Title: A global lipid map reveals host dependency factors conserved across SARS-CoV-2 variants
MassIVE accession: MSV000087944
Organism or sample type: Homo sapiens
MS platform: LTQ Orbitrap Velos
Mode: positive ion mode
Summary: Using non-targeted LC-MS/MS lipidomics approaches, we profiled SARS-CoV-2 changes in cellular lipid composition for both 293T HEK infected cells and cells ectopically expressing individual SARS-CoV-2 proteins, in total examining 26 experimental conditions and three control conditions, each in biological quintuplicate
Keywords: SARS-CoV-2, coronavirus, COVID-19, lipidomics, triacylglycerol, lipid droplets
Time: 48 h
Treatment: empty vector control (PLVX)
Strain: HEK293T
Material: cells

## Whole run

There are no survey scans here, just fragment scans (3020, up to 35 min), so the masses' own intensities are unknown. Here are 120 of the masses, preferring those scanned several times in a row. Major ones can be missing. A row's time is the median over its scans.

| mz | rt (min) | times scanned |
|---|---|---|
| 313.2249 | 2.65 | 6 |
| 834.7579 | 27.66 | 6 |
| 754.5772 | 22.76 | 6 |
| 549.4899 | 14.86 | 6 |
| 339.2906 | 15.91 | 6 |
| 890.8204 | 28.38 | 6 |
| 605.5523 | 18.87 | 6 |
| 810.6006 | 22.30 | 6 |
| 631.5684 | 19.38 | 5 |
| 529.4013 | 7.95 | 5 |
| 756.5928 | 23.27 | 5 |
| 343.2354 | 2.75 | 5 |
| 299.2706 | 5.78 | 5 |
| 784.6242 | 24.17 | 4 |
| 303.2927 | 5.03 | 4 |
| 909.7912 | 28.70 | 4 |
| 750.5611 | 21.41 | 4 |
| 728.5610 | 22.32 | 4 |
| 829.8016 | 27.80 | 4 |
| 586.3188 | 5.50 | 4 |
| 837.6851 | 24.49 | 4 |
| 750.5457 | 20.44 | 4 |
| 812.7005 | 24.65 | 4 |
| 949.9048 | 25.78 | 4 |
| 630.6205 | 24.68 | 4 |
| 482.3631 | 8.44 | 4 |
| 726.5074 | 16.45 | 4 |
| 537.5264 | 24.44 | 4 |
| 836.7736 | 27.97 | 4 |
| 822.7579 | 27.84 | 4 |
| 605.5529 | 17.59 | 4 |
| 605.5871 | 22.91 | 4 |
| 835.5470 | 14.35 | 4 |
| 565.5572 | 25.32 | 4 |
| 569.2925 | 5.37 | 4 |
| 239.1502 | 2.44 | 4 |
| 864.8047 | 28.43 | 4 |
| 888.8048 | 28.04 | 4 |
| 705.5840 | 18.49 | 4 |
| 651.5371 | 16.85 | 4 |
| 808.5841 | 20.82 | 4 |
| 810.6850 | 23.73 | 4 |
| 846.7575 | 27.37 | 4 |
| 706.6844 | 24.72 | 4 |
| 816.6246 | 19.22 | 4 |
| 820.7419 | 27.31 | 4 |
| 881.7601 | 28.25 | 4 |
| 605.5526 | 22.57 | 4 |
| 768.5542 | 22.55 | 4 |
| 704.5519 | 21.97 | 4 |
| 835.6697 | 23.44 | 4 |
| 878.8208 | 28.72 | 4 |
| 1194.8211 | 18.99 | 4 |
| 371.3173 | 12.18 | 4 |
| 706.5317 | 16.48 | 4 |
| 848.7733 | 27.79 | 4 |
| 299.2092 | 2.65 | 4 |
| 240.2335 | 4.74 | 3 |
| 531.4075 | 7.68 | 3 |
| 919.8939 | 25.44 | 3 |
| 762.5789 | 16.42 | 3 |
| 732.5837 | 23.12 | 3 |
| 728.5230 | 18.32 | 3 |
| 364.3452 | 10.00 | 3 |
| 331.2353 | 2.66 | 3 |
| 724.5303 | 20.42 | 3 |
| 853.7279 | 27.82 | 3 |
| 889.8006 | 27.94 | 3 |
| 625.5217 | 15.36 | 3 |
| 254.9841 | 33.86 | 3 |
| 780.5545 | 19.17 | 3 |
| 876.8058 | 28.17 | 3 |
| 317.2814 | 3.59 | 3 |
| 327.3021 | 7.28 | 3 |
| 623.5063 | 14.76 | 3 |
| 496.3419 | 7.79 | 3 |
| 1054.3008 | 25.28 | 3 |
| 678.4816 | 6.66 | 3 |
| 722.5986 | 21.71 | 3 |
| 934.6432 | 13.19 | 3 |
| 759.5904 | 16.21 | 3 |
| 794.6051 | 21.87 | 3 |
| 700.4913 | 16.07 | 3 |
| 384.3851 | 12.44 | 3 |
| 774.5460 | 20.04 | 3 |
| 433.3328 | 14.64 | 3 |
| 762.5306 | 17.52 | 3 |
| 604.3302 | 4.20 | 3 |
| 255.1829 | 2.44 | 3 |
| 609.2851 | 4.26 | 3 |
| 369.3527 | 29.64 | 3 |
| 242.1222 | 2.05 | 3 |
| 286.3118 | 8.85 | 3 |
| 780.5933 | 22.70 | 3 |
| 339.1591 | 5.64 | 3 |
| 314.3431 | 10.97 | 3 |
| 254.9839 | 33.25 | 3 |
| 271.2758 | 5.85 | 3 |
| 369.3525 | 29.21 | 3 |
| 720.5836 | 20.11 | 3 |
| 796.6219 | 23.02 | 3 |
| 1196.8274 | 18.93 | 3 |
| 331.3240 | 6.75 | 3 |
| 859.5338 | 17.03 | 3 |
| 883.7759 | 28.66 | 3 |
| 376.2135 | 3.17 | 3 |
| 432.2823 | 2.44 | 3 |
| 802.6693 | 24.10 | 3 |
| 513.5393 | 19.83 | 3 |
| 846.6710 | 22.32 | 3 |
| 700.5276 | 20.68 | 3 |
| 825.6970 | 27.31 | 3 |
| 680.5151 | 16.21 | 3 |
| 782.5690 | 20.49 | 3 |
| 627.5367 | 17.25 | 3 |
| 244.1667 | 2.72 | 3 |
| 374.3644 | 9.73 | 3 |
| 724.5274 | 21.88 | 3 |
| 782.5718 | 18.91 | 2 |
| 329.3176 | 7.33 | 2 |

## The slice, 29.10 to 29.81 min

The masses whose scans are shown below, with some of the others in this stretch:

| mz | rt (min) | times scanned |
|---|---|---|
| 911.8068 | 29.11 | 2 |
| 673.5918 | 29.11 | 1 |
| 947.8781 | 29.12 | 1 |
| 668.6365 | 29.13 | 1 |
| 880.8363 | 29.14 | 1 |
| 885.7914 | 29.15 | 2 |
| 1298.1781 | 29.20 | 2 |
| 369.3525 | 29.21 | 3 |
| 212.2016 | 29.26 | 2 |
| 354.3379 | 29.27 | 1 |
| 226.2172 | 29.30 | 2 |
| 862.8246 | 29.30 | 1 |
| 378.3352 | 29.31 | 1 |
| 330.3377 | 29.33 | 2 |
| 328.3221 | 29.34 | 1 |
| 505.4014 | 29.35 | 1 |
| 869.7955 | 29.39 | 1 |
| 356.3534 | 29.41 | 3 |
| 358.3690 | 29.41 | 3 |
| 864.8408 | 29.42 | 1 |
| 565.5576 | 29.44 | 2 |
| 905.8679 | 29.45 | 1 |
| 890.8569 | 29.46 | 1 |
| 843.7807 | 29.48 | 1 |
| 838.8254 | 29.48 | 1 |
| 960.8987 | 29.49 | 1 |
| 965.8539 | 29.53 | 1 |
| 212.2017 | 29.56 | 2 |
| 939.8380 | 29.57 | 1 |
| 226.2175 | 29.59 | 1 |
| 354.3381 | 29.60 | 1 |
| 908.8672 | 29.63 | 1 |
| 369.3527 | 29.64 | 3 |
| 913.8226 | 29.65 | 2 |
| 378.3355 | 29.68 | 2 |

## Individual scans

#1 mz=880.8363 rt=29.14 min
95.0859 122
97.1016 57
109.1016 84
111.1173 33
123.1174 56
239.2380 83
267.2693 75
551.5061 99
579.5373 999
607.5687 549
[M+NH4]+ of TG 52:0, C55H106O6 (rule-based lipid annotation).
Peaks: 95.0859: C7H11+; 97.1016: C7H13+; 109.1016: C8H13+; 123.1174: C9H15+; 239.2380: C16H31O+; 267.2693: C18H35O+; 551.5061: C35H67O4+; 579.5373: C37H71O4+; 607.5687: C39H75O4+

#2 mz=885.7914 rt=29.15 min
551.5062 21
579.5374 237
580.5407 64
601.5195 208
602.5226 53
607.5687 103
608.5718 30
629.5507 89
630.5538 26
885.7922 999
Comes out with scan 1, and together they fit one molecule, C55H106O6, as [M+NH4]+ there and [M+Na]+ here. So this ion is probably C55H106NaO6+.
Peaks: 551.5062: C35H67O4+; 579.5374: C37H71O4+; 601.5195: C37H70NaO4+; 629.5507: C39H74NaO4+; 885.7922: precursor

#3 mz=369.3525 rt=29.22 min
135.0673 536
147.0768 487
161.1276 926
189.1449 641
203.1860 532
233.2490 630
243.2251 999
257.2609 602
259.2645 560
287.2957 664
Ion formula C27H45+; adduct and structure open. A better scan would help confirm this. Much of the strong signal is not assigned to this ion.

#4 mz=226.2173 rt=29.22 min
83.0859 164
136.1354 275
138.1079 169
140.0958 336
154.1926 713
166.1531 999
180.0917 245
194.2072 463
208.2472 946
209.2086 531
Best ion formula, uncertain: C14H28NO+. A better scan would help confirm this. Much of the strong signal is not assigned to this ion.

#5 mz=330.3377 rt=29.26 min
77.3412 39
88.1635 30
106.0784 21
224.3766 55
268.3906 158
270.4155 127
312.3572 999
Ion formula C20H44NO2+; adduct and structure open. A better scan would help confirm this. Much of the strong signal is not assigned to this ion.

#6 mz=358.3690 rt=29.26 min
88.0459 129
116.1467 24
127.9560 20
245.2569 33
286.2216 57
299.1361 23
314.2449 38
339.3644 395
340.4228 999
Best ion formula, uncertain: C22H48NO2+.

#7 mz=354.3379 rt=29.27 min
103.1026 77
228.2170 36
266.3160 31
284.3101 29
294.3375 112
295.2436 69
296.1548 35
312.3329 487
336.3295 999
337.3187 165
Best ion formula, uncertain: C22H44NO2+.

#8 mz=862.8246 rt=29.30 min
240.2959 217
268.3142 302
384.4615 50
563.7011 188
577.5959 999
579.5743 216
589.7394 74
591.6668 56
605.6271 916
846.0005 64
Best ion formula, uncertain: C55H108NO5+.
Peaks: 577.5959: C39H77O2+; 579.5743: C38H75O3+; 605.6271: C41H81O2+

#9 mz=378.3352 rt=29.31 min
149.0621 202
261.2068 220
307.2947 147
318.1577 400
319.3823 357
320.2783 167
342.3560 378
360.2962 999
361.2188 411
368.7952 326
Best ion formula, uncertain: C22H45NNaO2+. This ion alone may not settle the call. Much of the strong signal is not assigned to this ion.

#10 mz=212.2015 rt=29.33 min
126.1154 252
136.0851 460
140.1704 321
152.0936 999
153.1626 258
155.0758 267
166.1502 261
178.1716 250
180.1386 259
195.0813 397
Best ion formula, uncertain: C13H26NO+. A better scan would help confirm this. Much of the strong signal is not assigned to this ion.

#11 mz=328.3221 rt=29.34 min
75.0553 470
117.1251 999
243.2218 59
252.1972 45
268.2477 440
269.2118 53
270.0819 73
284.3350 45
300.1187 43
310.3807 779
Ion formula C20H42NO2+; adduct and structure open. Much of the strong signal is not assigned to this ion.

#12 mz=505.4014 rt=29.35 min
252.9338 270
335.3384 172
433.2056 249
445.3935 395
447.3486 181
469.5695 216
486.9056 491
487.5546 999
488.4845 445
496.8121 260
Best ion formula, uncertain: C30H53N2O4+. A better scan would help confirm this. Much of the strong signal is not assigned to this ion.

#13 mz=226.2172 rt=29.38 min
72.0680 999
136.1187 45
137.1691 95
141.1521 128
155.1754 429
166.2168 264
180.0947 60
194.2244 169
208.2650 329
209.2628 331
Best ion formula, uncertain: C14H28NO+. A better scan would help confirm this. Much of the strong signal is not assigned to this ion.

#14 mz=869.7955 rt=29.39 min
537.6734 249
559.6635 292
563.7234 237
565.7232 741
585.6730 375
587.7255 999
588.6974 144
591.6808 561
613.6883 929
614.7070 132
Best ion formula, uncertain: C55H106NaO5+. This ion alone may not settle the call.

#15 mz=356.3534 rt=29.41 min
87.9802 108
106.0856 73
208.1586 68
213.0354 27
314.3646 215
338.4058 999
Ion formula C22H46NO2+; adduct and structure open. Much of the strong signal is not assigned to this ion.

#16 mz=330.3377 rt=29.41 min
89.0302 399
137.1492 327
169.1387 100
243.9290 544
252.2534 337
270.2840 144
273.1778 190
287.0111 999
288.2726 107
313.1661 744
Best ion formula, uncertain: C20H44NO2+. Much of the strong signal is not assigned to this ion.

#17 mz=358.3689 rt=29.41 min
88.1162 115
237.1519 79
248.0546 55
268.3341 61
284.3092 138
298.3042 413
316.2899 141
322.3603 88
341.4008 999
Best ion formula, uncertain: C22H48NO2+.

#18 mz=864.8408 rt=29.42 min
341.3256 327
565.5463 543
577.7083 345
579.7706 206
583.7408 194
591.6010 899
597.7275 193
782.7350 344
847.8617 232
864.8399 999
Best ion formula, uncertain: C55H110NO5+. A better scan would help confirm this.

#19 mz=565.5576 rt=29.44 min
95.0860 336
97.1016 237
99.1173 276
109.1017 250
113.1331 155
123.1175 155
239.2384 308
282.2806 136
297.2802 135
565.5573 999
Formula candidates: C37H73O3+, score 0.72. The first would be C37H72O3 as [M+H]+. If C37H73O3+: assigned product ions: 297.2802 C19H37O2+, 239.2384 C16H31O+, 123.1175 C9H15+, 113.1331 C8H17+, 109.1017 C8H13+, 99.1173 C7H15+, 97.1016 C7H13+, 95.0860 C7H11+.

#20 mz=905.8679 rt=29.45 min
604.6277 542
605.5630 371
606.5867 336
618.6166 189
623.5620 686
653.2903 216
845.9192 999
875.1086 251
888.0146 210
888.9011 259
Best ion formula, uncertain: C57H113N2O5+. This ion alone may not settle the call.

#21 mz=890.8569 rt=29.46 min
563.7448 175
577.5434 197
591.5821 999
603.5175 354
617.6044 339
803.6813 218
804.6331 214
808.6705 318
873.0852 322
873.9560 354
Best ion formula, uncertain: C57H112NO5+.

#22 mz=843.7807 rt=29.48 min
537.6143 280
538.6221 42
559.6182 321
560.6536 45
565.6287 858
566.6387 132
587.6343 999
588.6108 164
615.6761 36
Best ion formula, uncertain: C53H104NaO5+. This ion alone may not settle the call.

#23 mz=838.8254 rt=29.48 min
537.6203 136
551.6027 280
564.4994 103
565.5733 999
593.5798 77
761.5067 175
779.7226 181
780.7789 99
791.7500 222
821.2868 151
Best ion formula, uncertain: C53H108NO5+. A better scan would help confirm this.

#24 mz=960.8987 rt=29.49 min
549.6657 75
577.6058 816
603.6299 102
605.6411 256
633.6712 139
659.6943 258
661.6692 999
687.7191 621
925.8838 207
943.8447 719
Best ion formula, uncertain: C61H118NO6+.

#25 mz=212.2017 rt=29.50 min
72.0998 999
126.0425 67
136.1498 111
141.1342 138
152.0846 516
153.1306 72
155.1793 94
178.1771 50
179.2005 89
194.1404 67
Best ion formula, uncertain: C13H26NO+. Much of the strong signal is not assigned to this ion.

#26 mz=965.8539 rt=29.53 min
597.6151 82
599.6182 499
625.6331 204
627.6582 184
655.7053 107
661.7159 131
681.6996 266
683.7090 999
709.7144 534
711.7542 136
Best ion formula, uncertain: C61H114NaO6+. A better scan would help confirm this.

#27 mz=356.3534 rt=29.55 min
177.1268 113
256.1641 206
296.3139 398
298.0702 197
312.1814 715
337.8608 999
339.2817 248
Best ion formula, uncertain: C22H46NO2+.

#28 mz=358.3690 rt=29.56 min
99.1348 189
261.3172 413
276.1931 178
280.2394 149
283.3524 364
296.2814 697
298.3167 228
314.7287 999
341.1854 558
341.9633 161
Best ion formula, uncertain: C22H48NO2+. Much of the strong signal is not assigned to this ion.

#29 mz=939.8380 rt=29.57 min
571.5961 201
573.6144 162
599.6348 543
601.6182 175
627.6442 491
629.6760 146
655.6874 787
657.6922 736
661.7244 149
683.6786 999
Best ion formula, uncertain: C59H112NaO6+. A better scan would help confirm this.

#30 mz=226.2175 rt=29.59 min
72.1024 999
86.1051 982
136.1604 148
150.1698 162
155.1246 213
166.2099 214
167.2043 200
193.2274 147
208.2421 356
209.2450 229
Best ion formula, uncertain: C14H28NO+. A better scan would help confirm this. Much of the strong signal is not assigned to this ion.

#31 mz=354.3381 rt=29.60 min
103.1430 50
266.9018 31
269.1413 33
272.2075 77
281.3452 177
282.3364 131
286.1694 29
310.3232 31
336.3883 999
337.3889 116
Best ion formula, uncertain: C22H44NO2+. Much of the strong signal is not assigned to this ion.

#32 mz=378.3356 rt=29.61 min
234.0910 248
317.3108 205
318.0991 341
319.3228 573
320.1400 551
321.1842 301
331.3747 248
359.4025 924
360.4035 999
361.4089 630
Best ion formula, uncertain: C22H45NNaO2+. This ion alone may not settle the call. Much of the strong signal is not assigned to this ion.

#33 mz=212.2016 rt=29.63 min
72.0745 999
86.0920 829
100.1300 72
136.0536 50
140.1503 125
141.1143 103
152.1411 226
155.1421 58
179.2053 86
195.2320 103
Best ion formula, uncertain: C13H26NO+. Much of the strong signal is not assigned to this ion.

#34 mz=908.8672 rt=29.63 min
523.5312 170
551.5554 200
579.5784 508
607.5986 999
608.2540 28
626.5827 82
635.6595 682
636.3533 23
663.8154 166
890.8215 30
Ion formula C57H114NO6+; adduct and structure open. A better scan would help confirm this.

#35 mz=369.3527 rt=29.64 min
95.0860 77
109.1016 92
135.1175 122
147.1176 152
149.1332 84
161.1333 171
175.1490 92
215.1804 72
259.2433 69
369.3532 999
Ion formula C27H45+; adduct and structure open. (p = 1.00). Likely class: Steroids and steroid derivatives.
Peaks: 95.0860: C7H11+; 109.1016: C8H13+; 135.1175: C10H15+; 147.1176: C11H15+; 149.1332: C11H17+; 161.1333: C12H17+; 175.1490: C13H19+; 215.1804: C16H23+; 259.2433: C19H31+; 369.3532: precursor

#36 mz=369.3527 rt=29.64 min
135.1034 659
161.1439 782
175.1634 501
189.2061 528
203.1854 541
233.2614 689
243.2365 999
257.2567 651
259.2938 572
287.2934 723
Ion formula C27H45+; adduct and structure open. A better scan would help confirm this. Much of the strong signal is not assigned to this ion.

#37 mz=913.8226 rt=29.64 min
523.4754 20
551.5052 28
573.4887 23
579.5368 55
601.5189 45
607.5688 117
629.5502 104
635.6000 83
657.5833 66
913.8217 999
Likely formula C57H110O6 ([M+Na]+, ion C57H110NaO6+). (p = 0.98). Likely class: Glycerolipids.
Peaks: 523.4754: C33H63O4+; 573.4887: C35H66NaO4+; 601.5189: C37H70NaO4+; 607.5688: C39H75O4+; 629.5502: C39H74NaO4+; 657.5833: C41H78NaO4+; 913.8217: precursor

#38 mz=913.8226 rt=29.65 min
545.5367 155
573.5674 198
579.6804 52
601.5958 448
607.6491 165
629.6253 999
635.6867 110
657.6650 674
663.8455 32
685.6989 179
Ion formula C57H110NaO6+; adduct and structure open. A better scan would help confirm this.

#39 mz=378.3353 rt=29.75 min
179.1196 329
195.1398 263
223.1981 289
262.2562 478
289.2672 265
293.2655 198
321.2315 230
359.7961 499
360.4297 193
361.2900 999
Ion formula C22H45NNaO2+; adduct and structure open. This ion alone may not settle the call. Much of the strong signal is not assigned to this ion.

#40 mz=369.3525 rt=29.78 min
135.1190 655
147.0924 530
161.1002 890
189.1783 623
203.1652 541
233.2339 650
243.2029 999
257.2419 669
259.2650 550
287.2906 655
Ion formula C27H45+; adduct and structure open. A better scan would help confirm this. Much of the strong signal is not assigned to this ion.

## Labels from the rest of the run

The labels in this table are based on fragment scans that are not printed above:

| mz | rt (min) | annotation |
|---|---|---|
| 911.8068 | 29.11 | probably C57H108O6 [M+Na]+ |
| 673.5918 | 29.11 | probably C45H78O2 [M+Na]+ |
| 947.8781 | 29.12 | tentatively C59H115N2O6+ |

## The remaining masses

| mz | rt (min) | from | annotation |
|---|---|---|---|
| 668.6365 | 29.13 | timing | probably [M+NH4]+ of the molecule that gives 673.5918 (C45H78O2) |
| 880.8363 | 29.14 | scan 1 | TG 52:0, C55H106O6 [M+NH4]+ |
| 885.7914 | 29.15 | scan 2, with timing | probably [M+Na]+ of the molecule that gives 880.8363 (TG 52:0) |
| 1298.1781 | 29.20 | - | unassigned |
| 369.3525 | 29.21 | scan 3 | probably C27H45+ (the spectrum may be mixed) |
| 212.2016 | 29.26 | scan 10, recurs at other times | tentatively C13H26NO+ (the spectrum may be mixed) (perhaps background, or a peak's tail) |
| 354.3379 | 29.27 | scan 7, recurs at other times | tentatively C22H44NO2+ (perhaps background, or a peak's tail) |
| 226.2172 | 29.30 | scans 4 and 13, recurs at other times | tentatively C14H28NO+ (the spectrum may be mixed) (perhaps background, or a peak's tail) |
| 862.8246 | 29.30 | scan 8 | tentatively C55H108NO5+ |
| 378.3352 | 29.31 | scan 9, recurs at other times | tentatively C22H45NNaO2+ (the spectrum may be mixed) (perhaps background, or a peak's tail) |
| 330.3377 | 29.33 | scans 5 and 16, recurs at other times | probably C20H44NO2+ (the spectrum may be mixed) (perhaps background, or a peak's tail) |
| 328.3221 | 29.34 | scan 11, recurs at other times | probably C20H42NO2+ (the spectrum may be mixed) (perhaps background, or a peak's tail) |
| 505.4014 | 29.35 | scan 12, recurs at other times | tentatively C30H53N2O4+ (the spectrum may be mixed) (perhaps background, or a peak's tail) |
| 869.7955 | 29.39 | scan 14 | tentatively C55H106NaO5+ |
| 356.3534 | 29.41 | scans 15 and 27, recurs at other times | probably C22H46NO2+ (the spectrum may be mixed) (perhaps background, or a peak's tail) |
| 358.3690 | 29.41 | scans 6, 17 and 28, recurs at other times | tentatively C22H48NO2+ (perhaps background, or a peak's tail) |
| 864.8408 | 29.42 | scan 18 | tentatively C55H110NO5+ |
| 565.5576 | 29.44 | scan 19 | unassigned |
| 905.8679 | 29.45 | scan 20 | tentatively C57H113N2O5+ |
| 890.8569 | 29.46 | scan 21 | tentatively C57H112NO5+ |
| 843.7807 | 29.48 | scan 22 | tentatively C53H104NaO5+ |
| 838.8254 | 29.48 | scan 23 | tentatively C53H108NO5+ |
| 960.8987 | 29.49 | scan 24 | tentatively C61H118NO6+ |
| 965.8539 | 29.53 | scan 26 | tentatively C61H114NaO6+ |
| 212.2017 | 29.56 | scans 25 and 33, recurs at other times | tentatively C13H26NO+ (the spectrum may be mixed) (perhaps background, or a peak's tail) |
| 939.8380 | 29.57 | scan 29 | tentatively C59H112NaO6+ |
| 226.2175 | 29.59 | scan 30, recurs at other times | tentatively C14H28NO+ (the spectrum may be mixed) (perhaps background, or a peak's tail) |
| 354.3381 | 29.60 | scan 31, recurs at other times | tentatively C22H44NO2+ (the spectrum may be mixed) (perhaps background, or a peak's tail) |
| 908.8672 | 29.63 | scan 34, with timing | probably [M+NH4]+ of the molecule that gives 913.8226 (C57H110O6) |
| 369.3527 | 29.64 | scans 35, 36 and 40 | C27H45+ |
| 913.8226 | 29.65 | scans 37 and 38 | probably C57H110O6 [M+Na]+ |
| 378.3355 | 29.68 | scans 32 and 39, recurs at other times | tentatively C22H45NNaO2+ (the spectrum may be mixed) (perhaps background, or a peak's tail) |

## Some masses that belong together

- At 29.11 min, 2 masses probably come from one molecule, C45H78O2: 673.5918 [M+Na]+ and 668.6365 [M+NH4]+.
- At 29.14 min, 2 masses probably come from one molecule, TG 52:0 (C55H106O6): 880.8363 [M+NH4]+ and 885.7914 [M+Na]+.
- At 29.65 min, 2 masses probably come from one molecule, C57H110O6: 913.8226 [M+Na]+ and 908.8672 [M+NH4]+.